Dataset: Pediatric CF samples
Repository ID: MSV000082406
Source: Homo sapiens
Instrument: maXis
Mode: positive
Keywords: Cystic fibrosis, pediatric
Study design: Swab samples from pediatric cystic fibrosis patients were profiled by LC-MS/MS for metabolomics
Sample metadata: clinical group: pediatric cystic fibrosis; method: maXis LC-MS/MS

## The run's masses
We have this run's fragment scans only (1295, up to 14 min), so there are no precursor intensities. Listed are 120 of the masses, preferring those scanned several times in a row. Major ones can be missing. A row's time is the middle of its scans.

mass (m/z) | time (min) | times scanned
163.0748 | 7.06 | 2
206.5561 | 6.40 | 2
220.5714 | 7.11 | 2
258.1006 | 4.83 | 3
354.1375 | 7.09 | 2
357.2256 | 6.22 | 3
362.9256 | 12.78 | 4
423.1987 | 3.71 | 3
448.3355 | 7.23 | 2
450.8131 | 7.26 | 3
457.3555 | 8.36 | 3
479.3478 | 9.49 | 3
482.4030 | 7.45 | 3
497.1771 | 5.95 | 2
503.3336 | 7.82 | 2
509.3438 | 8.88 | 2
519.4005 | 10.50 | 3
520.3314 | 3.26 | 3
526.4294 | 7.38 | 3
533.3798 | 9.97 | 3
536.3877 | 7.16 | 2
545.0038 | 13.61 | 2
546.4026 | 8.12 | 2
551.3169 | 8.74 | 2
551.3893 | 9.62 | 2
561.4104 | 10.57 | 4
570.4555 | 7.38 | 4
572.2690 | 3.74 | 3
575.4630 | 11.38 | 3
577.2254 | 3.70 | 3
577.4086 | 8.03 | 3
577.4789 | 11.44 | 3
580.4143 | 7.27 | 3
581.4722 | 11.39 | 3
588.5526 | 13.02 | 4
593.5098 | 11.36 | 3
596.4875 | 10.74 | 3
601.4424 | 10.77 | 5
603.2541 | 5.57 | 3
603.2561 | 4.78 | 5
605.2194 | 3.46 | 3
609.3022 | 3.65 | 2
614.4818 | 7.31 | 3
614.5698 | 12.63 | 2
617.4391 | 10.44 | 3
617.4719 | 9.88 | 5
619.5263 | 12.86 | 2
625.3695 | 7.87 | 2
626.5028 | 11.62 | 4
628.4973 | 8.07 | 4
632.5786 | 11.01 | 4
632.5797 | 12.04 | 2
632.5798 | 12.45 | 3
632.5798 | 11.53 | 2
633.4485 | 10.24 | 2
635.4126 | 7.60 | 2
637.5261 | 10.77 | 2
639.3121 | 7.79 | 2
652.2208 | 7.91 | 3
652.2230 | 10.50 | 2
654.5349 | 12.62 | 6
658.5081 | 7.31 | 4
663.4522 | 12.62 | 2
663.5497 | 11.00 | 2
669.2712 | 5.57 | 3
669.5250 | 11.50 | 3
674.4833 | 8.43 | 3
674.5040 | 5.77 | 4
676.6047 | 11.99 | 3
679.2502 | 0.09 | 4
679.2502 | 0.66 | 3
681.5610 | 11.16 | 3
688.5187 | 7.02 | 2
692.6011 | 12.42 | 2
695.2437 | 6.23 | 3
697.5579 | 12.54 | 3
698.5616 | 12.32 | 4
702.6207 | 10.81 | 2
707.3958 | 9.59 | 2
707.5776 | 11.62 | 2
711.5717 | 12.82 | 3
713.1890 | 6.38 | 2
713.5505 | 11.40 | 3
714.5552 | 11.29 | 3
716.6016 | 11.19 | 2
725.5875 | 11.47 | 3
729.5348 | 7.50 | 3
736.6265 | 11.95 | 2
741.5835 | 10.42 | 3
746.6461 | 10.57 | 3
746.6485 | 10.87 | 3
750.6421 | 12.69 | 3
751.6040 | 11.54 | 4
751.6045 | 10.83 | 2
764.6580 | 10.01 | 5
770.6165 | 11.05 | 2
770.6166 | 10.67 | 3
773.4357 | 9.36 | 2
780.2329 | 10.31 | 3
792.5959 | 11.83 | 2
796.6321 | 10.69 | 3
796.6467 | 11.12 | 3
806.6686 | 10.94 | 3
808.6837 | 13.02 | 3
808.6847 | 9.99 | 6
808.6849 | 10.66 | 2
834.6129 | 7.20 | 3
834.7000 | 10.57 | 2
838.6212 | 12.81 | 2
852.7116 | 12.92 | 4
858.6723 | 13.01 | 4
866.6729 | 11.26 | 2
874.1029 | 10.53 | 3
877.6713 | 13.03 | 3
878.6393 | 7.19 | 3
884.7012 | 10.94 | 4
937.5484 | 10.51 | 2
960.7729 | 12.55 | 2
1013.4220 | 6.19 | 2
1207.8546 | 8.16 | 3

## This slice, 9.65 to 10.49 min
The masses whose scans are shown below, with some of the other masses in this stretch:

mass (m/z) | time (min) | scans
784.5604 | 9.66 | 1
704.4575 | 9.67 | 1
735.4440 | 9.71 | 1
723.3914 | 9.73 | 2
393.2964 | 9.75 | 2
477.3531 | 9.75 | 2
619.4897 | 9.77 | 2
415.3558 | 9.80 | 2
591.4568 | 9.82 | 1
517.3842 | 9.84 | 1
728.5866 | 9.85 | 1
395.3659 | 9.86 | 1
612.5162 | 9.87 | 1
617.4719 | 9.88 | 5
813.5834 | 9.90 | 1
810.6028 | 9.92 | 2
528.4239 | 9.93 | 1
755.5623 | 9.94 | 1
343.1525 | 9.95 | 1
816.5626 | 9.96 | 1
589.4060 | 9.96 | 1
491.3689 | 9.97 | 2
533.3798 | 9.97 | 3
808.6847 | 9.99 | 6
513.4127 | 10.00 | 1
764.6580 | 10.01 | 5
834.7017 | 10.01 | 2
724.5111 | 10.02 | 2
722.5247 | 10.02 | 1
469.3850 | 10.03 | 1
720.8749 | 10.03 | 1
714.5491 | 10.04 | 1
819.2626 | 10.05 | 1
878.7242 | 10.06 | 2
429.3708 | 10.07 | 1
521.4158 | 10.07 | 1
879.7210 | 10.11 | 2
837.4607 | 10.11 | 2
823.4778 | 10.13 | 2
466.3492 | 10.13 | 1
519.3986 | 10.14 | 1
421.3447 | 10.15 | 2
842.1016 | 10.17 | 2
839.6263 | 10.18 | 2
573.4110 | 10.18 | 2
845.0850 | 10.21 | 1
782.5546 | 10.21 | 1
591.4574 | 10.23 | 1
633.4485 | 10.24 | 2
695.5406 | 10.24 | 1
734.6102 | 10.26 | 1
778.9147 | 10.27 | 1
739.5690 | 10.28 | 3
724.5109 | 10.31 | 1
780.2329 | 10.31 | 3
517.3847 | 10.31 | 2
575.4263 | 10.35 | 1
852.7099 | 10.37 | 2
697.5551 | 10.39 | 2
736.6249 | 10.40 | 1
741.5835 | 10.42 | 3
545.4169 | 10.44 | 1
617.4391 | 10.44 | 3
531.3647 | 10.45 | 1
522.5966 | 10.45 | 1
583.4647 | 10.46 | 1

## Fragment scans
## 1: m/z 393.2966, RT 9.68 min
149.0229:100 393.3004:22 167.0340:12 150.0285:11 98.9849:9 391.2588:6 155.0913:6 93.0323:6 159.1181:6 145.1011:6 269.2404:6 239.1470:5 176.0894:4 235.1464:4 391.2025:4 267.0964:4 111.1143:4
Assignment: Composition C22H42NaO4+; not identified further. This scan alone may not settle the call.

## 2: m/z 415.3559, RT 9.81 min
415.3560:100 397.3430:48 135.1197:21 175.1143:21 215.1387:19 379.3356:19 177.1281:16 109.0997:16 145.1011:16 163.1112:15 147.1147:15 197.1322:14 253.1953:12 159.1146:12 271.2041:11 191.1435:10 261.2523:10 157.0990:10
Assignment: Neutral losses: 2 H2O to 379.3356. Fragments: 379.3356 C28H43+, 145.1011 C11H13+. Composition C28H47O2+; not identified further.

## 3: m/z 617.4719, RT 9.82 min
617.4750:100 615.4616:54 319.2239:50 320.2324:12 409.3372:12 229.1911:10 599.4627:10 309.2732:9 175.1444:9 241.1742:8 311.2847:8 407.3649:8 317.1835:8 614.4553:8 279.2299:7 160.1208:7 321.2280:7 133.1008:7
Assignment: Neutral losses: H2O to 599.4627. Tentative composition C36H66NaO6+. This scan alone may not settle the call.

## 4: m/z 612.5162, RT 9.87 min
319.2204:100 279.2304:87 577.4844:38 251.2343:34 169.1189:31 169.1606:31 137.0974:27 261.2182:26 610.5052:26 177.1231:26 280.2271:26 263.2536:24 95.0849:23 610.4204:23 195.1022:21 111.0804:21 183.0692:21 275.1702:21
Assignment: Tentative composition C36H70NO6+. Another ion of the same compound would help confirm this. Much of the strong signal is not assigned to this ion.

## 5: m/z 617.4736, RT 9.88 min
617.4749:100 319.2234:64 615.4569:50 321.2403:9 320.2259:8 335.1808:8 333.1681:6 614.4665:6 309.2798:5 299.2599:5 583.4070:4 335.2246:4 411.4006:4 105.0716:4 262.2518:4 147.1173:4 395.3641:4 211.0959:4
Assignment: Fragment formulas: 335.1808 C17H28NaO5+, 319.2234 C18H32NaO3+, 211.0959 C11H15O4+, 147.1173 C11H15+. Tentative composition C36H66NaO6+.

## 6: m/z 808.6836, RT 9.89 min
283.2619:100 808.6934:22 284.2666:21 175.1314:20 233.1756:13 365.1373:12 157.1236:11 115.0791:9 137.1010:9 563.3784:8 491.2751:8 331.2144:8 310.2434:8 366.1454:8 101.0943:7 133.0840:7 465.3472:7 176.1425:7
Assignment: Tentatively CCCCCCCCCCCCCCCC(=O)OCCOCCOCCOCCOCCOCCOCCOCCOCCCCCCCCCCCCC or a related isomer (C45H90O10, [M+NH4]+). This scan alone may not settle the call.

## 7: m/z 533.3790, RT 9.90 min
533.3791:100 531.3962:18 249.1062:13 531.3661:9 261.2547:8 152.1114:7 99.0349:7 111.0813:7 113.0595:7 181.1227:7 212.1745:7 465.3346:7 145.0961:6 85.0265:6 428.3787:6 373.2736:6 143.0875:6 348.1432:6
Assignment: Tentative composition C30H54NaO6+. This scan alone may not settle the call.

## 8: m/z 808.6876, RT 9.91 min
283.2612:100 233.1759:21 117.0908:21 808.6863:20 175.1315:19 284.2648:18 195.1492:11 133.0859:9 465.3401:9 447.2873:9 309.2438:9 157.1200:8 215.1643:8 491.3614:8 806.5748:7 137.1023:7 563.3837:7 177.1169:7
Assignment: Tentative composition C45H94NO10+. This scan alone may not settle the call.

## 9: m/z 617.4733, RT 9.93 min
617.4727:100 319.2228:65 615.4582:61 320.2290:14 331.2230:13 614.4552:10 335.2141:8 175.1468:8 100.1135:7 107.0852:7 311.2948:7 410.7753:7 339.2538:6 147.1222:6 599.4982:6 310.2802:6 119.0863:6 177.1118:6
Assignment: Assigned product ions: 339.2538 C20H35O4+, 331.2230 C19H32NaO3+, 319.2228 C18H32NaO3+, 311.2948 C20H39O2+, 175.1468 C13H19+, 107.0852 C8H11+. Tentative composition C36H66NaO6+.

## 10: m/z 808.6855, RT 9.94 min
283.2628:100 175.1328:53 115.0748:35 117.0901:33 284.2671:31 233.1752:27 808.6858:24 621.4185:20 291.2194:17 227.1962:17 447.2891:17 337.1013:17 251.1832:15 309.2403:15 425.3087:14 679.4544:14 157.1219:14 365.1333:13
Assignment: Tentatively CCCCCCCCCCCCCCCC(=O)OCCOCCOCCOCCOCCOCCOCCOCCOCCCCCCCCCCCCC or a related isomer (C45H90O10, [M+NH4]+). This scan alone may not settle the call.

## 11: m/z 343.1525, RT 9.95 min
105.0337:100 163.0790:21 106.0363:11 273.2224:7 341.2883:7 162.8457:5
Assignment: Tentative composition C20H23O5+. Another ion of the same compound would help confirm this.

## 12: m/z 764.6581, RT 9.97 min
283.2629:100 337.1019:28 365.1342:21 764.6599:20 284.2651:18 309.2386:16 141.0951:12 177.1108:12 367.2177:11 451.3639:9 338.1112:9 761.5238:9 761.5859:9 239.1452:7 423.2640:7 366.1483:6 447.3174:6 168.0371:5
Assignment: Tentative composition C43H90NO9+. This scan alone may not settle the call.
Ranked candidates for C43H86O9 [M+NH4]+: 34% CCCCCCCCCCCCCCCC(=O)OCCOCCOCCOCCOCCOCCOCCOCCCCCCCCCCCCC; 66% other

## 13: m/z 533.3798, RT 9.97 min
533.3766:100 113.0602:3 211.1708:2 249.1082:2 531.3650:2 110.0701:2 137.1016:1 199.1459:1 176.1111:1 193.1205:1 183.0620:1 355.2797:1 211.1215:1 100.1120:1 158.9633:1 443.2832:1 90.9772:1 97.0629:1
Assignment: Tentative composition C30H54NaO6+. This scan alone may not settle the call.

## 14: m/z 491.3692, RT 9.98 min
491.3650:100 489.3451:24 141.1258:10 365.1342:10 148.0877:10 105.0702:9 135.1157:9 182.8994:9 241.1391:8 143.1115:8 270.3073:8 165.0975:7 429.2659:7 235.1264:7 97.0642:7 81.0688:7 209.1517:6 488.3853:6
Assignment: Small ions: 135.1157 C10H15+, 105.0702 C8H9+, 81.0688 C6H9+.

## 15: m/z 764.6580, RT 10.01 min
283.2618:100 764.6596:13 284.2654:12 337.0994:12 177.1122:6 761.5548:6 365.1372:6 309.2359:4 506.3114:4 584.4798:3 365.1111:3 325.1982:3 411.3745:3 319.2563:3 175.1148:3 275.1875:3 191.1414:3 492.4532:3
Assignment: Tentative composition C43H90NO9+. This scan alone may not settle the call.
Ranked candidates for C43H86O9 [M+NH4]+: 34% CCCCCCCCCCCCCCCC(=O)OCCOCCOCCOCCOCCOCCOCCOCCCCCCCCCCCCC; 66% other

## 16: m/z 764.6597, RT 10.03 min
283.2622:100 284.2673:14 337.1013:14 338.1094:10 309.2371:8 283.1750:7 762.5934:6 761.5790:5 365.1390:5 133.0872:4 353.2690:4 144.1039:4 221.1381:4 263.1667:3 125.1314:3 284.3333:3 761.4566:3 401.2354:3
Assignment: Tentative composition C43H90NO9+. This scan alone may not settle the call.
Ranked candidates for C43H86O9 [M+NH4]+: 34% CCCCCCCCCCCCCCCC(=O)OCCOCCOCCOCCOCCOCCOCCOCCCCCCCCCCCCC; 66% other

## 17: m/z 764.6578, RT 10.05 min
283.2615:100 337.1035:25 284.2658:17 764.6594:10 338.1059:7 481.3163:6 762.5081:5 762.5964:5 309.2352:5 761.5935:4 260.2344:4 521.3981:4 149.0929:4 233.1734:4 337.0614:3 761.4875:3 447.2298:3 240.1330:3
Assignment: Tentative composition C43H90NO9+. This scan alone may not settle the call.
Ranked candidates for C43H86O9 [M+NH4]+: 34% CCCCCCCCCCCCCCCC(=O)OCCOCCOCCOCCOCCOCCOCCOCCCCCCCCCCCCC; 66% other

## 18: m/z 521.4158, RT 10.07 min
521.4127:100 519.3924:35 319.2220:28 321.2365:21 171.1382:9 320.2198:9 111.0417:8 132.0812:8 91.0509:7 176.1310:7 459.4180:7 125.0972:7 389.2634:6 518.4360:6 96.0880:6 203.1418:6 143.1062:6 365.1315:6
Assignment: Small ions: 171.1382 C10H19O2+, 143.1062 C8H15O2+, 132.0812 C9H10N+.

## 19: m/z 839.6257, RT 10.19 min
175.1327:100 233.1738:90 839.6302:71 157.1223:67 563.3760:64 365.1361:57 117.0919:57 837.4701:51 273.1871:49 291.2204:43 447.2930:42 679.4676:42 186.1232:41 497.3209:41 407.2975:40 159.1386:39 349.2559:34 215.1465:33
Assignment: Small ions: 157.1223 C9H17O2+.

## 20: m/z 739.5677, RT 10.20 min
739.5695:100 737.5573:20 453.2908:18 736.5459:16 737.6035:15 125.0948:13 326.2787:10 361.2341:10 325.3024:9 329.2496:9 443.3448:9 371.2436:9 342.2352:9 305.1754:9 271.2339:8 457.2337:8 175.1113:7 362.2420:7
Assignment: Tentative composition C46H76NO6+. What was isolated is the M+1 isotope of that ion.

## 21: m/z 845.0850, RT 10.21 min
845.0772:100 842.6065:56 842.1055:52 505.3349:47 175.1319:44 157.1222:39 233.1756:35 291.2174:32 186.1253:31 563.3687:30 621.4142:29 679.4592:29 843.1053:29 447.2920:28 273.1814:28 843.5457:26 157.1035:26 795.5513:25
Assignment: Small ions: 157.1222 C9H17O2+.

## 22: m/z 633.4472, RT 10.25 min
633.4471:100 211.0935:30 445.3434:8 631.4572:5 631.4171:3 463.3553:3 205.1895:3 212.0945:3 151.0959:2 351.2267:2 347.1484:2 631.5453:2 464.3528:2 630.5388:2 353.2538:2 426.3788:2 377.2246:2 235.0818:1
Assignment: Tentative composition C39H62NaO5+. Another ion of the same compound would help confirm this.

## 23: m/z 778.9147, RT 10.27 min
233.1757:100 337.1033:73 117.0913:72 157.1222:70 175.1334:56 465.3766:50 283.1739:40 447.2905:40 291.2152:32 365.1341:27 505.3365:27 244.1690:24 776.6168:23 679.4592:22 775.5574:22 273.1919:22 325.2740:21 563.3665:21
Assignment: Small ions: 157.1222 C9H17O2+, 117.0913 C6H13O2+.

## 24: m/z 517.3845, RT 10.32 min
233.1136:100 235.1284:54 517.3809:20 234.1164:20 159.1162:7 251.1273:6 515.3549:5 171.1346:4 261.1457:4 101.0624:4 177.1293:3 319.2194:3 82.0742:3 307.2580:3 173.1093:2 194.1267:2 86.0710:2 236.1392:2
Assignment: Tentative composition C30H54NaO5+. Another ion of the same compound would help confirm this.

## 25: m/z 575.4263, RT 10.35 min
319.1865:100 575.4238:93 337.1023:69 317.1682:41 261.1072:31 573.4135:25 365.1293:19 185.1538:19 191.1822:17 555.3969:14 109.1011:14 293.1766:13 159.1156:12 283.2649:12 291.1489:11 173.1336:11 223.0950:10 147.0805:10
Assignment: Composition C33H60NaO6+; not identified further. This scan alone may not settle the call.

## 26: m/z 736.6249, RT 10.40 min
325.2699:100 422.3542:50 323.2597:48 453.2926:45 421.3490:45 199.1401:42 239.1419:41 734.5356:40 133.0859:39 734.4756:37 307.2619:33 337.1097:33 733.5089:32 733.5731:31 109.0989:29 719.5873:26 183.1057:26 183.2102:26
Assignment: Small ions: 133.0859 C6H13O3+. Possible markers: 133.0859 (polyethylene glycol unit).

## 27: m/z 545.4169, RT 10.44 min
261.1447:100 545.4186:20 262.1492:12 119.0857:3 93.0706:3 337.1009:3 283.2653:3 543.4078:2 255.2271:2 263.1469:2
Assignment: Ion C32H58NaO5+, likely [M+Na]+ of C32H58O5; structure open.
Ranked candidates for C32H58O5 [M+Na]+: 4% CCCCCCCCCCCCCCCCCC(=O)OC1CCC(C)C23OC(C)C(CC(O)C12C)C3O (in silico); 3% CCCCCCCCCCCCCCCCCC(=O)OC1CCC(O)C2CC(=O)OC(C)CCCCC12 (in silico); 3% CCCCCCCCCCCCCCCCCOC1OC2OC3(C)CCC4C(C)CCC(C1C)C24OO3 (in silico); 90% other

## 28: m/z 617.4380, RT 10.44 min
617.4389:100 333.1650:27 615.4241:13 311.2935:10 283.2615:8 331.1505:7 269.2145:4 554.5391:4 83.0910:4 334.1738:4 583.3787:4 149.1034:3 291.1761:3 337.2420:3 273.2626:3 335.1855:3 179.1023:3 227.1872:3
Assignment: Not annotated.

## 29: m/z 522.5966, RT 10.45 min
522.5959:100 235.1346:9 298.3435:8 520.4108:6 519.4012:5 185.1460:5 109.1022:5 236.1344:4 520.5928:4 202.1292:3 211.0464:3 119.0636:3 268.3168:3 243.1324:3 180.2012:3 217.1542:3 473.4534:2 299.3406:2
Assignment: Tentative composition C36H76N+.

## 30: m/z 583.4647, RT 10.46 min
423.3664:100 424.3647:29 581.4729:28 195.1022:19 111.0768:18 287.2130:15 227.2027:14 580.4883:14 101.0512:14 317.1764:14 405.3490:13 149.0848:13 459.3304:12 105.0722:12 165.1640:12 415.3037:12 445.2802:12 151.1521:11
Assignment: Small ions: 165.1640 C12H21+.

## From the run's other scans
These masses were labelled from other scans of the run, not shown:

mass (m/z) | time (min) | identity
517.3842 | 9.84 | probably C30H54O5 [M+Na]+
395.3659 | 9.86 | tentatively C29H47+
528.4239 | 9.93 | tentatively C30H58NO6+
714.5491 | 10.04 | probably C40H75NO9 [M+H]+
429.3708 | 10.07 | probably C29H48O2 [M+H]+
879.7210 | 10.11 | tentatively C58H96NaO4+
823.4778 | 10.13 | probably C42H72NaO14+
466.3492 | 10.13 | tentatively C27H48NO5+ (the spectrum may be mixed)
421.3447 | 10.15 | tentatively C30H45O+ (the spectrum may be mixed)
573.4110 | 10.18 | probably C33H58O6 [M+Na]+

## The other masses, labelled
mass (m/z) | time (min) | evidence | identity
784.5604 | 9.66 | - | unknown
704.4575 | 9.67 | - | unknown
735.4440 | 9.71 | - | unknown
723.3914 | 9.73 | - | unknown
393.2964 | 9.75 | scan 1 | probably C22H42NaO4+
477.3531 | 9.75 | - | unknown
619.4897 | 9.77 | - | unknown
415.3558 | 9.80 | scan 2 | probably C28H47O2+
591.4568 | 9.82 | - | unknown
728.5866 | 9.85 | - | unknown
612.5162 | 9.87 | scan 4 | tentatively C36H70NO6+ (the spectrum may be mixed)
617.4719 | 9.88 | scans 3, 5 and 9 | tentatively C36H66NaO6+
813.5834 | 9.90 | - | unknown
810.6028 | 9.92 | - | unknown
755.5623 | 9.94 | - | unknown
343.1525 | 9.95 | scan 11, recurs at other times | tentatively C20H23O5+ (perhaps background, or a peak's tail)
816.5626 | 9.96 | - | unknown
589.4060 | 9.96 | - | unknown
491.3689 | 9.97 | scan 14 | unknown
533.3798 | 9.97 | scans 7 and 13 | tentatively C30H54NaO6+
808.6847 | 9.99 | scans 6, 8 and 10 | tentatively CCCCCCCCCCCCCCCC(=O)OCCOCCOCCOCCOCCOCCOCCOCCOCCCCCCCCCCCCC or an isomer, C45H90O10 [M+NH4]+, usually a lab contaminant
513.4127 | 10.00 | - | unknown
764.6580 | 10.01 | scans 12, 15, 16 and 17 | tentatively C43H90NO9+
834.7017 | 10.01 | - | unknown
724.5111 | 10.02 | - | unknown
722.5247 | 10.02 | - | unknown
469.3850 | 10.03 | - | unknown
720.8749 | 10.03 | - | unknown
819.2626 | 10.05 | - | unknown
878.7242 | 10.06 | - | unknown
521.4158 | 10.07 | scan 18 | unknown
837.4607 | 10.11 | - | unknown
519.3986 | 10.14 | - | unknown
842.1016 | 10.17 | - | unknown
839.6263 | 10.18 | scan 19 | unknown
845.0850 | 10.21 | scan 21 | unknown
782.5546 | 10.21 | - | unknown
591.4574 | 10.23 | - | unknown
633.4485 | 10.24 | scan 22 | tentatively C39H62NaO5+
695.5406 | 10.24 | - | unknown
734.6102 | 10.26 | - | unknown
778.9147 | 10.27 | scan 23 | unknown
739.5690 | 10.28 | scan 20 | perhaps an isotope peak of C46H76NO6+
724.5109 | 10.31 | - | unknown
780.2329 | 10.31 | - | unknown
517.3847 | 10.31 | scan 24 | tentatively C30H54NaO5+
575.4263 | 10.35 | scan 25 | probably C33H60NaO6+
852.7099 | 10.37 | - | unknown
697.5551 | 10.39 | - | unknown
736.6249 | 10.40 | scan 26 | unknown
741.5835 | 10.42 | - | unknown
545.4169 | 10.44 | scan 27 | probably C32H58O5 [M+Na]+
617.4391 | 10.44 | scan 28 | unknown
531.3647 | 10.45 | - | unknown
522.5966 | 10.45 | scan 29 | tentatively C36H76N+
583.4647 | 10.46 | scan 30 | unknown